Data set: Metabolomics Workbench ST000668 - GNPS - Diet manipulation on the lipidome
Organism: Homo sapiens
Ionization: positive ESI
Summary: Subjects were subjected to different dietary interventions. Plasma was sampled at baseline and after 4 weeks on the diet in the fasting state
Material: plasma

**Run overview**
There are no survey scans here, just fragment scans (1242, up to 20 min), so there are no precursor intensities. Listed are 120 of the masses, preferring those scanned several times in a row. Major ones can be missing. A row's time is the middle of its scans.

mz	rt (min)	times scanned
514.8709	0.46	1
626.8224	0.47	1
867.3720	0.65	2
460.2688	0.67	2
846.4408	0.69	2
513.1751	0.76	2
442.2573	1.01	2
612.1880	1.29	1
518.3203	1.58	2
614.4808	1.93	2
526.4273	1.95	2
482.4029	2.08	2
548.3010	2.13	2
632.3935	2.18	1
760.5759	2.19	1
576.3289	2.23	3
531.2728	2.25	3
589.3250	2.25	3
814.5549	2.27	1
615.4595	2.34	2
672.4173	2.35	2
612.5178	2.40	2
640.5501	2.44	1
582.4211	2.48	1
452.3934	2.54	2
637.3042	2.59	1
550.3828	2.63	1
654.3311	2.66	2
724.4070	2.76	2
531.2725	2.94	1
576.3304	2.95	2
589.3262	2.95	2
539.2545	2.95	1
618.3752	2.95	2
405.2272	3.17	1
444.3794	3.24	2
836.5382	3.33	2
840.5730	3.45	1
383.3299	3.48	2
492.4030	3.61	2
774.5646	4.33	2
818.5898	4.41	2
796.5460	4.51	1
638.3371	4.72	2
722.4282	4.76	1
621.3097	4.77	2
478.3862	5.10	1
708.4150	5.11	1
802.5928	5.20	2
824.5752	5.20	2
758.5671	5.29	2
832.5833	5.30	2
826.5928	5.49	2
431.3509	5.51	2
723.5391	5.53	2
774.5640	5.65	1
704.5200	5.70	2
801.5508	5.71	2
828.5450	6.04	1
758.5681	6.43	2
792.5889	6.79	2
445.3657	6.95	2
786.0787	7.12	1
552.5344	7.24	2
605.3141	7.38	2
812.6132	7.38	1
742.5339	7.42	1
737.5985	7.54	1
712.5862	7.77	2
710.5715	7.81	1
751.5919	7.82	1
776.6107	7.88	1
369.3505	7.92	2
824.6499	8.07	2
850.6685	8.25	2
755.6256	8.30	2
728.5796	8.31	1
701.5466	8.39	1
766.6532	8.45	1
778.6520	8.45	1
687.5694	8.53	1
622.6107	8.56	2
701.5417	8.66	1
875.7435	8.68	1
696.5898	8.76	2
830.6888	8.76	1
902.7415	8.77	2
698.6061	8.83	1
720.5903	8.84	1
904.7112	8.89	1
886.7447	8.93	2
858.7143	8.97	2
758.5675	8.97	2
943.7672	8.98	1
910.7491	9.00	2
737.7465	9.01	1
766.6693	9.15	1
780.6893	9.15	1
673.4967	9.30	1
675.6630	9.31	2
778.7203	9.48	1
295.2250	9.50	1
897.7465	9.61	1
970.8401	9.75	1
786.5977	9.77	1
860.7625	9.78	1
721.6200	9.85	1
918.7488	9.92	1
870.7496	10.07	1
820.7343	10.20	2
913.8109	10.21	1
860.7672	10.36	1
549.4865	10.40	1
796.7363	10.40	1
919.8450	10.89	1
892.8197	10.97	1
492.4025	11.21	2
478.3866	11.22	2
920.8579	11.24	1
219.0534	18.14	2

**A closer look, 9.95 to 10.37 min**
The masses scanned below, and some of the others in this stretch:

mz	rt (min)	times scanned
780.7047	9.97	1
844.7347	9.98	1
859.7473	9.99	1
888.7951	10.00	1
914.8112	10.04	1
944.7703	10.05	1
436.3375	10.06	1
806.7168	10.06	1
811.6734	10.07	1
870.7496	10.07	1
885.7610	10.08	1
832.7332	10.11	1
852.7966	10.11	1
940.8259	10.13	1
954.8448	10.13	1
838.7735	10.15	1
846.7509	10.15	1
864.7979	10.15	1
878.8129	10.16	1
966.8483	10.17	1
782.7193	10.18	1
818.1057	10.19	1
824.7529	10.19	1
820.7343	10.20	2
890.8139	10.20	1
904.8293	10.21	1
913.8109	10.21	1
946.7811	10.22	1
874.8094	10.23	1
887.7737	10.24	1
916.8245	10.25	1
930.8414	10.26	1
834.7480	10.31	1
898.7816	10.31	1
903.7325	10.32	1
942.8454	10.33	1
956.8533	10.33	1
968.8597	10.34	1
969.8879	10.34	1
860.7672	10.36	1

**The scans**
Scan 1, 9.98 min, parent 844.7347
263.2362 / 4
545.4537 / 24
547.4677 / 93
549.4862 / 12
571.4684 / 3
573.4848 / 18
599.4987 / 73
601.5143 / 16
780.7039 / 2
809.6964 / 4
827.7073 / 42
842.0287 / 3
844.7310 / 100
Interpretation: [M+NH4]+ of TG 50:4, C53H94O6 (rule-based lipid annotation).
Assigned peaks: 263.2362 = C18H31O+; 545.4537 = C35H61O4+; 547.4677 = C35H63O4+; 549.4862 = C35H65O4+; 573.4848 = C37H65O4+; 599.4987 = C39H67O4+; 601.5143 = C39H69O4+; 809.6964 = C53H93O5+; 827.7073 = C53H95O6+; 844.7310 = precursor

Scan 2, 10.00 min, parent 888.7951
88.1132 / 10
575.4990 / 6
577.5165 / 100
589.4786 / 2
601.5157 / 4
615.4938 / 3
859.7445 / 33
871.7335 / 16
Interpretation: Ion C56H106NO6+, likely [M+NH4]+ of C56H102O6; structure open.
Assigned peaks: 575.4990 = C37H67O4+; 577.5165 = C37H69O4+; 601.5157 = C39H69O4+

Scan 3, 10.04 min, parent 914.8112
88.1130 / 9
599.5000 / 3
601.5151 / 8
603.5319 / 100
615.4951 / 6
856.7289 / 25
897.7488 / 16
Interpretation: Ion C58H108NO6+, likely [M+NH4]+ of C58H104O6; structure open.
Assigned peaks: 601.5151 = C39H69O4+; 603.5319 = C39H71O4+; 615.4951 = C39H67O5+

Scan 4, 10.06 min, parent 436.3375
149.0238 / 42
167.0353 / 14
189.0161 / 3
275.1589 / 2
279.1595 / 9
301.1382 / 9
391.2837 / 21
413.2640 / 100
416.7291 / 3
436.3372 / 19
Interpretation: Tentative composition C26H46NO4+. May be an in-source fragment. Some main peaks are unassigned, so the spectrum may be mixed.

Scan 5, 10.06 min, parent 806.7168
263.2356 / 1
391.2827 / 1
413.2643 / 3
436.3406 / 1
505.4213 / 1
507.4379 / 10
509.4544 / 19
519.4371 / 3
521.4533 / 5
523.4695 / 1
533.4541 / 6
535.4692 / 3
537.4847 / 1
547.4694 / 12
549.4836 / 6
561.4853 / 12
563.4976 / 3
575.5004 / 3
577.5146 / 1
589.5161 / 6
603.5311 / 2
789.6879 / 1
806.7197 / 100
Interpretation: triacylglycerol; TG 47:2; C50H92O6; [M+NH4]+.
Assigned peaks: 507.4379 = C32H59O4+; 509.4544 = C32H61O4+; 519.4371 = C33H59O4+; 521.4533 = C33H61O4+; 533.4541 = C34H61O4+; 535.4692 = C34H63O4+; 547.4694 = C35H63O4+; 549.4836 = C35H65O4+; 561.4853 = C36H65O4+; 575.5004 = C37H67O4+; 577.5146 = C37H69O4+; 589.5161 = C38H69O4+; 603.5311 = C39H71O4+; 806.7197 = precursor

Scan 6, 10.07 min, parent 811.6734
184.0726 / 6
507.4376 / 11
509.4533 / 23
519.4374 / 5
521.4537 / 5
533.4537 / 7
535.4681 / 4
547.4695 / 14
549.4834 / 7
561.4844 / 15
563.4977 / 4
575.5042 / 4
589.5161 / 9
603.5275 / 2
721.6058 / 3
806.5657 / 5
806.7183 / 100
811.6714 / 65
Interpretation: Comes out with scan 5, and together they fit one molecule, C50H92O6, as [M+NH4]+ there and [M+Na]+ here. That would make the ion C50H92NaO6+.

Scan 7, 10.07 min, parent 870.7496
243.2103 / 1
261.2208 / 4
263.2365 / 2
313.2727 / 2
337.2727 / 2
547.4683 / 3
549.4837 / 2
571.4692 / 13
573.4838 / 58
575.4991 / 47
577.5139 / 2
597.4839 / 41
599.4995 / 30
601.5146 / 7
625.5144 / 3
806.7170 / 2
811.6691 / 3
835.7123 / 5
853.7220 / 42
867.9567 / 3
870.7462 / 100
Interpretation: Lipid: TG 52:5 (C55H96O6, [M+NH4]+).
Assigned peaks: 261.2208 = C18H29O+; 547.4683 = C35H63O4+; 571.4692 = C37H63O4+; 573.4838 = C37H65O4+; 575.4991 = C37H67O4+; 597.4839 = C39H65O4+; 599.4995 = C39H67O4+; 601.5146 = C39H69O4+; 625.5144 = C41H69O4+; 835.7123 = C55H95O5+; 853.7220 = C55H97O6+; 870.7462 = precursor

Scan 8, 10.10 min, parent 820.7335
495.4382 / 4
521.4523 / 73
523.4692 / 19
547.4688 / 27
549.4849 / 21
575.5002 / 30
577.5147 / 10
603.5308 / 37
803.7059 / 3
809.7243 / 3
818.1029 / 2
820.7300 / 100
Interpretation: Lipid: TG 48:2 (C51H94O6, [M+NH4]+).
Assigned peaks: 495.4382 = C31H59O4+; 521.4523 = C33H61O4+; 523.4692 = C33H63O4+; 547.4688 = C35H63O4+; 549.4849 = C35H65O4+; 575.5002 = C37H67O4+; 577.5147 = C37H69O4+; 603.5308 = C39H71O4+; 803.7059 = C51H95O6+; 820.7300 = precursor

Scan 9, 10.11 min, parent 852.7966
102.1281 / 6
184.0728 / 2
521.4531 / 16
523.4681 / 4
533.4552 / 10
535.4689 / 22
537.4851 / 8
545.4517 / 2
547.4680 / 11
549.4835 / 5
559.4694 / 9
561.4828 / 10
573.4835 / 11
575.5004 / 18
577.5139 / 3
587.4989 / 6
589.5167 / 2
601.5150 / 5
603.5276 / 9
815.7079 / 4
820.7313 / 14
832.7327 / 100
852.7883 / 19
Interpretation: Tentative composition C53H106NO6+. Some main peaks are unassigned, so the spectrum may be mixed.

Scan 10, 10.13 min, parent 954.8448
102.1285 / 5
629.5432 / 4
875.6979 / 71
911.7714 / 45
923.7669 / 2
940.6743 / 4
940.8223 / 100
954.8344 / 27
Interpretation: Composition C61H112NO6+; not identified further. A better scan would help confirm this. Some main peaks are unassigned, so the spectrum may be mixed.

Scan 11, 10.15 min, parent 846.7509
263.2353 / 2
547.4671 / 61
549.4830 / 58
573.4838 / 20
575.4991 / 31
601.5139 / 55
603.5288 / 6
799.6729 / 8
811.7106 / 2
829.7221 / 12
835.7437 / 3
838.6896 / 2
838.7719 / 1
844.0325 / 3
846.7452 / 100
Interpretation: Level 3: TG 50:3 | C53H96O6 | [M+NH4]+.
Assigned peaks: 547.4671 = C35H63O4+; 549.4830 = C35H65O4+; 573.4838 = C37H65O4+; 575.4991 = C37H67O4+; 601.5139 = C39H69O4+; 603.5288 = C39H71O4+; 829.7221 = C53H97O6+; 846.7452 = precursor

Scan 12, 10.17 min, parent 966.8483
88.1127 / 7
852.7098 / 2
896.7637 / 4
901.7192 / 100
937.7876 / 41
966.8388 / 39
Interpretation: Tentative composition C62H112NO6+. Some main peaks are unassigned, so the spectrum may be mixed.

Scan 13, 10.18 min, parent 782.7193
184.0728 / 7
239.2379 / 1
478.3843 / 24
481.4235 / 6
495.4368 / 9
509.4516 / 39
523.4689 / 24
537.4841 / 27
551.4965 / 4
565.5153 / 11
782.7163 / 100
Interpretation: [M+NH4]+ of TG 45:0, C48H92O6 (rule-based lipid annotation).
Assigned peaks: 481.4235 = C30H57O4+; 495.4368 = C31H59O4+; 509.4516 = C32H61O4+; 523.4689 = C33H63O4+; 537.4841 = C34H65O4+; 565.5153 = C36H69O4+; 782.7163 = precursor

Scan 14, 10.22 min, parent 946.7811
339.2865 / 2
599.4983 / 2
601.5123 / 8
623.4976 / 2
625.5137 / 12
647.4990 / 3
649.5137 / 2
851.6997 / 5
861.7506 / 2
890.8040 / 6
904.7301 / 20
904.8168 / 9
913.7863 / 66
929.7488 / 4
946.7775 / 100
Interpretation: Composition C61H104NO6+; not identified further.

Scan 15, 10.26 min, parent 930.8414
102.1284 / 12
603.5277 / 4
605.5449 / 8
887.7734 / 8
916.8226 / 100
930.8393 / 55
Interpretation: Composition C59H112NO6+; not identified further. A better scan would help confirm this. Some main peaks are unassigned, so the spectrum may be mixed.

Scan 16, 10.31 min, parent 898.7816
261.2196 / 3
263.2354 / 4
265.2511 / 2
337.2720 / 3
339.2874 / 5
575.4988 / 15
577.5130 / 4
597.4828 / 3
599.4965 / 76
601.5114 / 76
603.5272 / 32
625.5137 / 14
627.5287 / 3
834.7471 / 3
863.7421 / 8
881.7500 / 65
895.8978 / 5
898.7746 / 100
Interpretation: Formula only (level 4): ion C57H104NO6+; adduct uncertain.
Assigned peaks: 261.2196 = C18H29O+; 263.2354 = C18H31O+; 339.2874 = C21H39O3+; 575.4988 = C37H67O4+; 597.4828 = C39H65O4+; 625.5137 = C41H69O4+; 834.7471 = C52H100NO6+; 863.7421 = C57H99O5+; 898.7746 = precursor

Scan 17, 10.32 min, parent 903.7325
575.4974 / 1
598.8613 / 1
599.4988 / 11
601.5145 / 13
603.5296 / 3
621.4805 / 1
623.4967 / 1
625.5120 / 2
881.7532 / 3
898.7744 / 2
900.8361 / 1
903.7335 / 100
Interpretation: Ion C57H100NaO6+, likely [M+Na]+ of C57H100O6; structure open.
Assigned peaks: 575.4974 = C35H68NaO4+; 621.4805 = C39H66NaO4+; 623.4967 = C39H68NaO4+; 625.5120 = C39H70NaO4+; 903.7335 = precursor

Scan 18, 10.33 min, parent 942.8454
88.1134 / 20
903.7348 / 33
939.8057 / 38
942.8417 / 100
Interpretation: Tentative composition C60H112NO6+.

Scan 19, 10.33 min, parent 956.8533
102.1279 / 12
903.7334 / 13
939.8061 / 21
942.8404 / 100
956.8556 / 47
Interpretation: Tentative composition C61H114NO6+. A better scan would help confirm this.
Assigned peaks: 942.8404 = C60H112NO6+; 956.8556 = precursor

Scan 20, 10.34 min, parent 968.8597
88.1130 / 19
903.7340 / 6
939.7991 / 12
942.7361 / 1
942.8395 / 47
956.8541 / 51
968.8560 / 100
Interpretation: Tentative composition C62H114NO6+. A better scan would help confirm this.

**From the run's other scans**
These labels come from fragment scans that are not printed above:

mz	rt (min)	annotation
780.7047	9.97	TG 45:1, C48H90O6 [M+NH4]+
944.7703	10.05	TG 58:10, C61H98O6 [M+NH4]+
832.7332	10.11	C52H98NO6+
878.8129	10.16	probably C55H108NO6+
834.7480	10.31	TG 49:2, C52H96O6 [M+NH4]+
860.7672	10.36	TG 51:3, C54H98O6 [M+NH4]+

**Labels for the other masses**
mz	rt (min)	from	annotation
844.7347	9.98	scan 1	TG 50:4, C53H94O6 [M+NH4]+
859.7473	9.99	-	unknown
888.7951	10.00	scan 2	probably C56H102O6 [M+NH4]+
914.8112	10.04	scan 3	probably C58H104O6 [M+NH4]+
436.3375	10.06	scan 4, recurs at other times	tentatively C26H46NO4+ (the spectrum may be mixed) (perhaps background, or a peak's tail)
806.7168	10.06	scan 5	TG 47:2, C50H92O6 [M+NH4]+
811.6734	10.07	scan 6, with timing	probably [M+Na]+ of the molecule that gives 806.7168 (TG 47:2)
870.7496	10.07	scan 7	TG 52:5, C55H96O6 [M+NH4]+
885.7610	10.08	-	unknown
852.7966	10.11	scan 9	tentatively C53H106NO6+ (the spectrum may be mixed)
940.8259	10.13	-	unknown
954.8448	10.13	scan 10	probably C61H112NO6+ (the spectrum may be mixed)
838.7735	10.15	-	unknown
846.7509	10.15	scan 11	TG 50:3, C53H96O6 [M+NH4]+
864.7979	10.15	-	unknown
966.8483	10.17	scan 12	tentatively C62H112NO6+ (the spectrum may be mixed)
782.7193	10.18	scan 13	TG 45:0, C48H92O6 [M+NH4]+
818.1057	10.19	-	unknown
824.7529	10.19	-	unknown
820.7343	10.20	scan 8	TG 48:2, C51H94O6 [M+NH4]+
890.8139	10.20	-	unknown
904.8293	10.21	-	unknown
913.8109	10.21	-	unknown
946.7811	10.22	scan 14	probably C61H104NO6+
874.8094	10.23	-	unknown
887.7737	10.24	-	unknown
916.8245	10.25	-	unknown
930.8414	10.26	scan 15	probably C59H112NO6+ (the spectrum may be mixed)
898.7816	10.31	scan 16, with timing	probably [M+NH4]+ of the molecule that gives 903.7325 (C57H100O6)
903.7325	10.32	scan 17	probably C57H100O6 [M+Na]+
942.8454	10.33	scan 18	tentatively C60H112NO6+
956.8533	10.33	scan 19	tentatively C61H114NO6+
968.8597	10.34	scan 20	tentatively C62H114NO6+
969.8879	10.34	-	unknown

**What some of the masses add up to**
- At 10.06 min, 2 masses probably come from one molecule, TG 47:2 (C50H92O6): 806.7168 [M+NH4]+ and 811.6734 [M+Na]+.
- At 10.32 min, 2 masses probably come from one molecule, C57H100O6: 903.7325 [M+Na]+ and 898.7816 [M+NH4]+.